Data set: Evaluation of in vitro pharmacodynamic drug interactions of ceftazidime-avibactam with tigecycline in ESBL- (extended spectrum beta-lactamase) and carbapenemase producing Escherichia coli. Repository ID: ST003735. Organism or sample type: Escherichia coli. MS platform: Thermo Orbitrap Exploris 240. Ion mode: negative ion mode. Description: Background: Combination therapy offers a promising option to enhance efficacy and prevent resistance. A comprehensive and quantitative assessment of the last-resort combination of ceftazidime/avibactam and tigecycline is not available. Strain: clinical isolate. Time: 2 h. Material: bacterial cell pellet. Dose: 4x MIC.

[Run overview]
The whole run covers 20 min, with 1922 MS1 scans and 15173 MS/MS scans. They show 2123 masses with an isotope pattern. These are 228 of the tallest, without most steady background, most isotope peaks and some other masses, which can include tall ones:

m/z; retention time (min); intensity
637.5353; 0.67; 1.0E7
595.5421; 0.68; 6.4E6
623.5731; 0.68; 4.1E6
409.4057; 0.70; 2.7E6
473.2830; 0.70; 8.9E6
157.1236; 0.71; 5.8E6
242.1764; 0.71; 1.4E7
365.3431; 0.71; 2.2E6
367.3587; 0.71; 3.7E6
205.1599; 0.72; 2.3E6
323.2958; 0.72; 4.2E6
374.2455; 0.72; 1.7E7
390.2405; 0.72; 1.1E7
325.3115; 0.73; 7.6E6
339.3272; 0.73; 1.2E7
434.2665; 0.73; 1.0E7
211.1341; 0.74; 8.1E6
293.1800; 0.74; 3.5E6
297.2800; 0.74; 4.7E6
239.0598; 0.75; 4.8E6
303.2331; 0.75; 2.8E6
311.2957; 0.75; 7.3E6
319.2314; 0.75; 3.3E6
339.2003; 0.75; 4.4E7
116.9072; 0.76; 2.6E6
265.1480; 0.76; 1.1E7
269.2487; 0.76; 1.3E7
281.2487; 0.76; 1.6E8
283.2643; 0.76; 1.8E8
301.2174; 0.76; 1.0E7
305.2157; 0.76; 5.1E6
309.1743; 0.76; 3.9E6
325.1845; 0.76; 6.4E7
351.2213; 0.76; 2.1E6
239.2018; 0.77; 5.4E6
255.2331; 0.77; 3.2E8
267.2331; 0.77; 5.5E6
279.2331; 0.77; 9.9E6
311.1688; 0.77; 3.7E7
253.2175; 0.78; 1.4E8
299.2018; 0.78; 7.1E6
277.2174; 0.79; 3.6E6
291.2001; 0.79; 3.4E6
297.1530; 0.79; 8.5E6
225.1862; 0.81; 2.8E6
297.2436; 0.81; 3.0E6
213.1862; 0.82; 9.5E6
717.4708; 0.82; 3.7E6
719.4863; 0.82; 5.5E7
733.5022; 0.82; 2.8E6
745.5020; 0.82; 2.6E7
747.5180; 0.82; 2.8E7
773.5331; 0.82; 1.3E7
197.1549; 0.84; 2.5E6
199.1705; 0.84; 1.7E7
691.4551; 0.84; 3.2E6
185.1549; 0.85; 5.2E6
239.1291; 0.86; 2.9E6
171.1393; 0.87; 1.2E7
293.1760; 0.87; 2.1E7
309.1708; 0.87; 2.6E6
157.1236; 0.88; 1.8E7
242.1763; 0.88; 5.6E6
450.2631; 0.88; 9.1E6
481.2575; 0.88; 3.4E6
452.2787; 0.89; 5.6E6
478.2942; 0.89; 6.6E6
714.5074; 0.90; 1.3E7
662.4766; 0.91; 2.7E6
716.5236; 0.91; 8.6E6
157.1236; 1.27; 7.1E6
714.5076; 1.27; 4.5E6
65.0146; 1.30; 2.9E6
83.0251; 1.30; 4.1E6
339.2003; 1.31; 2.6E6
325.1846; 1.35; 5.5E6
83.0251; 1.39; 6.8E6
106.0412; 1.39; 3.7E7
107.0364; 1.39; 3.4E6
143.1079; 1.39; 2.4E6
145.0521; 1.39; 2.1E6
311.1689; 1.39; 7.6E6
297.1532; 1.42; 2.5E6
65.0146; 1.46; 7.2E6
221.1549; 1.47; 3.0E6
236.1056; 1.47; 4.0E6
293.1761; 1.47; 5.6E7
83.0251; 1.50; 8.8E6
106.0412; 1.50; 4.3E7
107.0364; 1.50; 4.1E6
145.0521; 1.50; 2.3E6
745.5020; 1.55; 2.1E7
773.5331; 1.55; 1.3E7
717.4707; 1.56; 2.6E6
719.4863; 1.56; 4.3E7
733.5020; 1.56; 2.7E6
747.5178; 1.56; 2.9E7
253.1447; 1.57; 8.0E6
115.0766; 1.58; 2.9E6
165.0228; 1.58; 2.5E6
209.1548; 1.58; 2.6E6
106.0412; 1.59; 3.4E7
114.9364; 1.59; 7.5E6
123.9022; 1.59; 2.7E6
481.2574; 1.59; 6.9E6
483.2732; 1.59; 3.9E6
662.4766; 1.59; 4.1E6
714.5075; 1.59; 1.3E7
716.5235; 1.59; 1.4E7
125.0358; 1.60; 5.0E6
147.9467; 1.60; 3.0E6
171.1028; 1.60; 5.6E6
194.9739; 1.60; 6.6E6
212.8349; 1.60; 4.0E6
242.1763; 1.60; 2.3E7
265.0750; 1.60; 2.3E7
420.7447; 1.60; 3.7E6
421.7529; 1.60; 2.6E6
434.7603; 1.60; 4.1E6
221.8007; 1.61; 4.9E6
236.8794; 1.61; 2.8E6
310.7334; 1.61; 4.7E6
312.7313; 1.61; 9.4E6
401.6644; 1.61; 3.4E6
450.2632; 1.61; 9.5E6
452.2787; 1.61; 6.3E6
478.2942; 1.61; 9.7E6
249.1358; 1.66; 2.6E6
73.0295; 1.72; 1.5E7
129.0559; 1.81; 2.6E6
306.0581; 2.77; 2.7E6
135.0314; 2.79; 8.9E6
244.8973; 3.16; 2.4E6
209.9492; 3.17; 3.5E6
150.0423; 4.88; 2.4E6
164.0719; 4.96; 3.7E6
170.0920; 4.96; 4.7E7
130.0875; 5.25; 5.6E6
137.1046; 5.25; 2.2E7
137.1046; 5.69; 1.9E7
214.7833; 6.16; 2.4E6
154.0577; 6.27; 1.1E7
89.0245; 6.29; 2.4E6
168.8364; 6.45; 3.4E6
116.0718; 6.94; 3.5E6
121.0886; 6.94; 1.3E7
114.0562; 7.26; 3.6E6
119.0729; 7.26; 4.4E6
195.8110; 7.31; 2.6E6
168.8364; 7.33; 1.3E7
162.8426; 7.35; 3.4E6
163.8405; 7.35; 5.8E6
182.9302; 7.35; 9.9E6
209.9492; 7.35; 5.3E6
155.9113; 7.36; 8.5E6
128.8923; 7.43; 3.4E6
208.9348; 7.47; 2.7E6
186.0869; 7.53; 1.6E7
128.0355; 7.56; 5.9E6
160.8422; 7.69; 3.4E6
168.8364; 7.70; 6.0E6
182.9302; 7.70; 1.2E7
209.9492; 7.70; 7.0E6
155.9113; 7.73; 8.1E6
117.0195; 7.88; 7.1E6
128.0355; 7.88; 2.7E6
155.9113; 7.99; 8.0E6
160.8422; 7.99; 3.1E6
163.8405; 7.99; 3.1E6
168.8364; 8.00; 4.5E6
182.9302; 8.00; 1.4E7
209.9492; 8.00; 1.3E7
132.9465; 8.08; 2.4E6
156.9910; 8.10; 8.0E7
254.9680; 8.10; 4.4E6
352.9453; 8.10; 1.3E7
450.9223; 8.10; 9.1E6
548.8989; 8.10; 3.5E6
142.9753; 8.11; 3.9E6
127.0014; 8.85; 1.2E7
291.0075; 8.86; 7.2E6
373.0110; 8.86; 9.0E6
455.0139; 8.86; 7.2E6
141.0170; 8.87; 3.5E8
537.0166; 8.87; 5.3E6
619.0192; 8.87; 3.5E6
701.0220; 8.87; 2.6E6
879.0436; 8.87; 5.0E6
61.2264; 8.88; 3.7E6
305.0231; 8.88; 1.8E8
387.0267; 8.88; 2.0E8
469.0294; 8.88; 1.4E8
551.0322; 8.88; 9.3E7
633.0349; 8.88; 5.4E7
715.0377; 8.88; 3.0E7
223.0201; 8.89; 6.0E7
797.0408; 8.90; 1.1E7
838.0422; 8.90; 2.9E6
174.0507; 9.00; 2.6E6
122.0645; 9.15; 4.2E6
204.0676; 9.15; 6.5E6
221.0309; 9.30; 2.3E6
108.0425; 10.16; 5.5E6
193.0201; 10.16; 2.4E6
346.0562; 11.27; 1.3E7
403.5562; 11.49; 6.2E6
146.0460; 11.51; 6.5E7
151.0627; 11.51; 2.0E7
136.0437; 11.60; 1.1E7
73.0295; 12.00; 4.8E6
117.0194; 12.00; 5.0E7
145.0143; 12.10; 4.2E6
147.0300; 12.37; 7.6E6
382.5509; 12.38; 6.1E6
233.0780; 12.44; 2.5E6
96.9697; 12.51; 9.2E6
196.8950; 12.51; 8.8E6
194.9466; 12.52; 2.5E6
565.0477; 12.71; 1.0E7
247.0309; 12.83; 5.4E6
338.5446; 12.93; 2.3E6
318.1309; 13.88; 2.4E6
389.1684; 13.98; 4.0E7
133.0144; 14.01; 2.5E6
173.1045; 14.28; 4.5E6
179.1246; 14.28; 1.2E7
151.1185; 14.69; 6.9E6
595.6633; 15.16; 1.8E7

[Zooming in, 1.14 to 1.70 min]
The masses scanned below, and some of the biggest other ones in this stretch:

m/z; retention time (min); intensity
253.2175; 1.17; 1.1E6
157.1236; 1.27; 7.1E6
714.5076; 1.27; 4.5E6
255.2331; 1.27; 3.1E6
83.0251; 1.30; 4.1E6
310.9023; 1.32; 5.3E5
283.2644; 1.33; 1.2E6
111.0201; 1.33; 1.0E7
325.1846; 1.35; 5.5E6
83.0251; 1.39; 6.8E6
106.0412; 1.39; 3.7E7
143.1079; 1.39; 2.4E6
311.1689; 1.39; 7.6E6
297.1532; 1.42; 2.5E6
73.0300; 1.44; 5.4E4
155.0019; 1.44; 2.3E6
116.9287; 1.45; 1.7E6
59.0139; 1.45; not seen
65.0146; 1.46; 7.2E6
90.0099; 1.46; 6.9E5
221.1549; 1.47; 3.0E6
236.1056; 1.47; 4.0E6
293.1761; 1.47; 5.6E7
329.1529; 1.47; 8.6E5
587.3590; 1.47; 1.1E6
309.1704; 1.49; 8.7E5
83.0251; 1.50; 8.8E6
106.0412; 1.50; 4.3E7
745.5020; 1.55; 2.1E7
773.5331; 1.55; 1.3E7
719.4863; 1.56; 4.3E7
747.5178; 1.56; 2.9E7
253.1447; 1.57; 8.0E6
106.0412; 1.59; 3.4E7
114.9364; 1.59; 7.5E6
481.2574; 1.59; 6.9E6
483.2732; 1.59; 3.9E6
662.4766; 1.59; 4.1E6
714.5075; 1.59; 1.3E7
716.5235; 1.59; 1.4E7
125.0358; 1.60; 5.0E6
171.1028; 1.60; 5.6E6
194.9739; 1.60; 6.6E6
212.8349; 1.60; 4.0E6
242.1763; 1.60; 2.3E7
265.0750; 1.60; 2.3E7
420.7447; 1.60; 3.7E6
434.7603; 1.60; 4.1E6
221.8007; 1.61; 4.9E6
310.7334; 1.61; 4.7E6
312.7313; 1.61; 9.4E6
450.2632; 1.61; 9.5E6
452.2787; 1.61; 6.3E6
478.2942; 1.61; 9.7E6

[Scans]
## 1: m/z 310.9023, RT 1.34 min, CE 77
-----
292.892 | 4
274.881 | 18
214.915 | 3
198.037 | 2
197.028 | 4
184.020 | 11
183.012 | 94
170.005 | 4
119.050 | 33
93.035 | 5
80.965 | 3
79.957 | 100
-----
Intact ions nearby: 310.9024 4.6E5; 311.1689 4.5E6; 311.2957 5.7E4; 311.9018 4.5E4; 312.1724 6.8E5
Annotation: Reads as inorganic or metal-containing ion. This scan alone may not settle the call. (p = 0.78) The spectrum may be mixed.

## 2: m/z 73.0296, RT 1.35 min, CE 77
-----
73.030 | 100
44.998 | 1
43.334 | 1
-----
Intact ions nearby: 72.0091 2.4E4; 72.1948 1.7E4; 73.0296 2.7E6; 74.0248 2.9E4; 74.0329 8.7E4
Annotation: The ion is C3H5O2-. This scan alone may not settle the call.

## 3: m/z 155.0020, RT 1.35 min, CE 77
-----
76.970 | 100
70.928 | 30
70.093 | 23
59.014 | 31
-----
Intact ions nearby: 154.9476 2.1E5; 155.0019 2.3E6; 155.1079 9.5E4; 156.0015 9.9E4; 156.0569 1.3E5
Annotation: Assigned ions: 76.970 CHO2S-, 59.014 C2H3O2-. Best ion formula, uncertain: C3H7O5S-. (p = 0.89).
Structure candidates for C3H8O5S [M-H]-, most likely first: methyl 2,2-dihydroxyethanesulfonate, COS(=O)(=O)CC(O)O: 14%; 2-hydroxypropan-2-yl hydrogen sulfate, CC(C)(O)OS(=O)(=O)O: 3%; not listed: 83%

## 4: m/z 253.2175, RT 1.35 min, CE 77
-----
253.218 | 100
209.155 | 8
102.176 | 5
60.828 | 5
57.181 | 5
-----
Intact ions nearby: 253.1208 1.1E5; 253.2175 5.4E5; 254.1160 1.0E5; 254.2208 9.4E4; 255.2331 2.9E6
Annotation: The ion is C16H29O2-. This scan alone may not settle the call.

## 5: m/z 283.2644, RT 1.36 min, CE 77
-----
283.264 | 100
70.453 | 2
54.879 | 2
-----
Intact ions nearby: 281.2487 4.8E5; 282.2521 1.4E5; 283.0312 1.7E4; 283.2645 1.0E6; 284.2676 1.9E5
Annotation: Best ion formula, uncertain: C18H35O2-. This scan alone may not settle the call.

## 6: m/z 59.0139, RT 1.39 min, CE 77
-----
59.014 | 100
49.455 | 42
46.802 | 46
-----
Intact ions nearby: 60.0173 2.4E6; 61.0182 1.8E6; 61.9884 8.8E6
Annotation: The ion is C2H3O2-. This scan alone may not settle the call.

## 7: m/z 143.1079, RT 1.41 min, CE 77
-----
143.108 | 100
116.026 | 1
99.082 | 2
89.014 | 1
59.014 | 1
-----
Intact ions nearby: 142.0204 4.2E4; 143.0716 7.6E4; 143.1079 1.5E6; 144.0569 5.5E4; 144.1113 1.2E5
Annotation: Fragments: 99.082 C6H11O-, 59.014 C2H3O2-. C8H15O2-; most likely C8H16O2 as [M-H]-. No structure assigned. (p = 0.84).
Structure candidates for C8H16O2 [M-H]-, most likely first: 2-Ethylhexanoic acid, CCCCC(CC)C(=O)O: 37%; 2-Isopropylpentanoic acid, CCCC(C(=O)O)C(C)C: 5%; 3-ethyl-4-methylpentanoic acid, CCC(CC(=O)O)C(C)C: 4%; not listed: 54%

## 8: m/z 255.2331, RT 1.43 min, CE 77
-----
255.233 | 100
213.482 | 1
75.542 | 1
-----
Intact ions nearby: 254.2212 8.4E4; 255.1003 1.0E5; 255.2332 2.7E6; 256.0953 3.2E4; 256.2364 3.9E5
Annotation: The ion is C16H31O2-. This scan alone may not settle the call.

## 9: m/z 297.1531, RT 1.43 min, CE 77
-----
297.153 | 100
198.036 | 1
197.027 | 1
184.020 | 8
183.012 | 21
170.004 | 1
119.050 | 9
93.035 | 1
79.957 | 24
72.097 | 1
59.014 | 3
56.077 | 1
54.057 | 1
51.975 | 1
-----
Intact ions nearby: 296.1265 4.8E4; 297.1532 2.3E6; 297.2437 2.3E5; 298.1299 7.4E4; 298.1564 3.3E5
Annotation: Assigned ions: 183.012 C8H7O3S-, 119.050 C8H7O-, 59.014 C2H3O2-. Tentatively 4-decan-3-ylbenzenesulfonic acid, CCCCCCCC(CC)c1ccc(S(=O)(=O)O)cc1 or a related isomer (C16H26O3S, [M-H]-). (p = 0.51). Likely class: Benzene and substituted derivatives.
Structure candidates for C16H26O3S [M-H]-, most likely first: 4-decan-3-ylbenzenesulfonic acid, CCCCCCCC(CC)c1ccc(S(=O)(=O)O)cc1: 26%; 4-decan-5-ylbenzenesulfonic acid, CCCCCC(CCCC)c1ccc(S(=O)(=O)O)cc1: 13%; C10-LAS, CCCCCCC(CCC)c1ccc(S(=O)(=O)O)cc1: 10%; 4-decan-2-ylbenzenesulfonic acid, CCCCCCCCC(C)c1ccc(S(=O)(=O)O)cc1: 9%; not listed: 42%

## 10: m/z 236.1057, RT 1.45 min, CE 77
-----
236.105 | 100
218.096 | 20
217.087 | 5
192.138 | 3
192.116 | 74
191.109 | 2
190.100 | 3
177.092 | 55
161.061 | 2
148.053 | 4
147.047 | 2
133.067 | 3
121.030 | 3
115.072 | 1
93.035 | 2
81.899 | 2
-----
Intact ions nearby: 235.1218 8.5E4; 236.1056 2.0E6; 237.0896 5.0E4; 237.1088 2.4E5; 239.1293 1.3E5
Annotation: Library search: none. Tentative formulas, best first: C9H19NO4P-, score 0.15. Neutral losses: H2O to 218.096, CO2 to 192.116.

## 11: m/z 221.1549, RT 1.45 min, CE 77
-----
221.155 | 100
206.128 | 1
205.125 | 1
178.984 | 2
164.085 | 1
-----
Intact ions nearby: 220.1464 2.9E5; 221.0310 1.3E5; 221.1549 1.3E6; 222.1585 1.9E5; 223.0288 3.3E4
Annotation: The ion is C14H21O2-. May be an in-source fragment.

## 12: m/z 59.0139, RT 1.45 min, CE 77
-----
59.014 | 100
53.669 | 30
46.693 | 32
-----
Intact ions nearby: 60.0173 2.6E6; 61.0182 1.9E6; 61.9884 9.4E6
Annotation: The ion is C2H3O2-. This scan alone may not settle the call.

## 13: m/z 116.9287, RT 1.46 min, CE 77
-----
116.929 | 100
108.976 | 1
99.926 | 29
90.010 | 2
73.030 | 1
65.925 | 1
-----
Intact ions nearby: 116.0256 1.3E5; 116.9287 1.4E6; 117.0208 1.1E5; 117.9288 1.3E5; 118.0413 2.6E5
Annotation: Reads as inorganic or metal-containing ion. (p = 0.65)

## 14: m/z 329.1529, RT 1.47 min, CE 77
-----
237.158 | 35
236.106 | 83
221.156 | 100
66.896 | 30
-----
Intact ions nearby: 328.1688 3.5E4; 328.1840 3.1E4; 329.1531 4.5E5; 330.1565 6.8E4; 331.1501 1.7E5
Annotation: Best ion formula, uncertain: C17H26ClO4-.

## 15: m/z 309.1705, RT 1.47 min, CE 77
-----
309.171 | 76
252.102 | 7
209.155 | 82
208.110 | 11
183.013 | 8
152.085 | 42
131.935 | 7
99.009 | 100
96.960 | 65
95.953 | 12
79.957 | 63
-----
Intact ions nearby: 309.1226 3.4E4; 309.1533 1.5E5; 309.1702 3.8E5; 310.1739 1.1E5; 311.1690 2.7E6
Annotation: Best ion formula, uncertain: C17H25O5-. This scan alone may not settle the call. (p = 0.82)

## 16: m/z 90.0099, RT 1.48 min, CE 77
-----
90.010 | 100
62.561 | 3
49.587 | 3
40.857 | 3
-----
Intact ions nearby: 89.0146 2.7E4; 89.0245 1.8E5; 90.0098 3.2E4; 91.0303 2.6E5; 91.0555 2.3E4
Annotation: Best ion formula, uncertain: C4N3-. This scan alone may not settle the call.

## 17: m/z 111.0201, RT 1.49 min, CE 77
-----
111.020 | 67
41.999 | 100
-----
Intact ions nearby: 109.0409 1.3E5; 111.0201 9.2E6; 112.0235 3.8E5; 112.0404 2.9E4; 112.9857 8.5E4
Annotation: The ion is C4H3N2O2-. This scan alone may not settle the call. (p = 0.98)

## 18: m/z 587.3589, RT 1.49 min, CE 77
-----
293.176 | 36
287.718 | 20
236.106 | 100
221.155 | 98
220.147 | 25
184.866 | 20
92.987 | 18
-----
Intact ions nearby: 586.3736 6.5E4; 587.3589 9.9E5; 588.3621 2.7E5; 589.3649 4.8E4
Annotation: Comes out with scan 14, and together they fit one molecule, C17H26O4, as [M+Cl]- there and [2M-H]- here. That would make the ion C34H51O8-.

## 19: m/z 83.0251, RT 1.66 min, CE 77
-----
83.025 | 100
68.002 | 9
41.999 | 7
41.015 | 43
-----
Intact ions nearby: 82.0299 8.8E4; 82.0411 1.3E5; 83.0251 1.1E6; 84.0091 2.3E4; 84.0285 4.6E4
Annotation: C3H3N2O-; most likely C3H4N2O as [M-H]-. No structure assigned. (p = 0.99).
Structure candidates for C3H4N2O [M-H]-, most likely first: N-cyanoacetamide, CC(=O)NC#N: 30%; not listed: 70%

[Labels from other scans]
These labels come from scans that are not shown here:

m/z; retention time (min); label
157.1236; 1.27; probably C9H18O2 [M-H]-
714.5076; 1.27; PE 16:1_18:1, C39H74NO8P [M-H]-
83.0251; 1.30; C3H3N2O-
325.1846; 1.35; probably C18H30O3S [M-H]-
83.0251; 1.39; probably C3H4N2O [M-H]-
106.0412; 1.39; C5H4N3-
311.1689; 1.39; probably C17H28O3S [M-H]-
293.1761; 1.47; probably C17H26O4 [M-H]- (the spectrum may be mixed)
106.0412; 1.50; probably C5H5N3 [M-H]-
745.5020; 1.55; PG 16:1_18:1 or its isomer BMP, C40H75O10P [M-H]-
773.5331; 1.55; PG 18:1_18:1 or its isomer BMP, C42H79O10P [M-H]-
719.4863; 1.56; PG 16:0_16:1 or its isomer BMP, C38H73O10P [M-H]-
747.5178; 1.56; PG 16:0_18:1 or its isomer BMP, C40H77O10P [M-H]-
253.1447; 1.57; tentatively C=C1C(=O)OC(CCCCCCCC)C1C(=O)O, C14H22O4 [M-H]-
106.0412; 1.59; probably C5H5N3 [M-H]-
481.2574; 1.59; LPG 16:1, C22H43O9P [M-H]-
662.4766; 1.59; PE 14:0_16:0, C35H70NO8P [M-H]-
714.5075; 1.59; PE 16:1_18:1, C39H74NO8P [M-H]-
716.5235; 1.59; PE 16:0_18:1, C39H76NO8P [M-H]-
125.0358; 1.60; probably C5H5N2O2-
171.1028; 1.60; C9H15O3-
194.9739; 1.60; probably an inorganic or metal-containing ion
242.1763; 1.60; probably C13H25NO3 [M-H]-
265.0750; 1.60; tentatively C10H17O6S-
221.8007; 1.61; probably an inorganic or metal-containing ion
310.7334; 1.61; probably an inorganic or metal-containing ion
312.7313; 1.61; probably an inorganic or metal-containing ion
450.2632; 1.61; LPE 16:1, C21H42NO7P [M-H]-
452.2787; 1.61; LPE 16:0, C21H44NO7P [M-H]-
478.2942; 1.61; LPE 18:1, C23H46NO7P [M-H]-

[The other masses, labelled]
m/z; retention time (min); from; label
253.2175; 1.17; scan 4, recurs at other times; probably C16H29O2- (perhaps background, or a peak's tail)
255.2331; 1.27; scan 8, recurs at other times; probably C16H31O2- (perhaps background, or a peak's tail)
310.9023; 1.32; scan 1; probably an inorganic or metal-containing ion
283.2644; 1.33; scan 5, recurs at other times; tentatively C18H35O2- (perhaps background, or a peak's tail)
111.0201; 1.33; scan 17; probably C4H3N2O2-
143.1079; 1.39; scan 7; probably C8H16O2 [M-H]-
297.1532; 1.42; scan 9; tentatively 4-decan-3-ylbenzenesulfonic acid or an isomer, C16H26O3S [M-H]-, usually a lab contaminant
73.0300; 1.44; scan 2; probably C3H5O2-
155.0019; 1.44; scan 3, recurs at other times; tentatively C3H7O5S- (perhaps background, or a peak's tail)
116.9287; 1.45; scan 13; probably an inorganic or metal-containing ion
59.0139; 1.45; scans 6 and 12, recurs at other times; probably C2H3O2- (not in the survey scan, so doubtful) (perhaps background, or a peak's tail)
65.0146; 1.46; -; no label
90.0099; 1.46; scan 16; tentatively C4N3-
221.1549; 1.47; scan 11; probably C14H21O2-
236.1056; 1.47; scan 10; no label
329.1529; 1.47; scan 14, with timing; probably [M+Cl]- of the molecule that gives 293.1761 (C17H26O4)
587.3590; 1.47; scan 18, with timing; probably [2M-H]- of the molecule that gives 293.1761 (C17H26O4)
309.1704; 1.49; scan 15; tentatively C17H25O5-
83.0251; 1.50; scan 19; probably C3H4N2O [M-H]-
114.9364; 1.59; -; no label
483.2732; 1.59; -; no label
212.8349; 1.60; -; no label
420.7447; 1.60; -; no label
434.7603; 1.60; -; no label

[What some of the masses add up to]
- At 1.47 min, 3 masses probably come from one molecule, C17H26O4: 293.1761 [M-H]-, 329.1529 [M+Cl]- and 587.3590 [2M-H]-.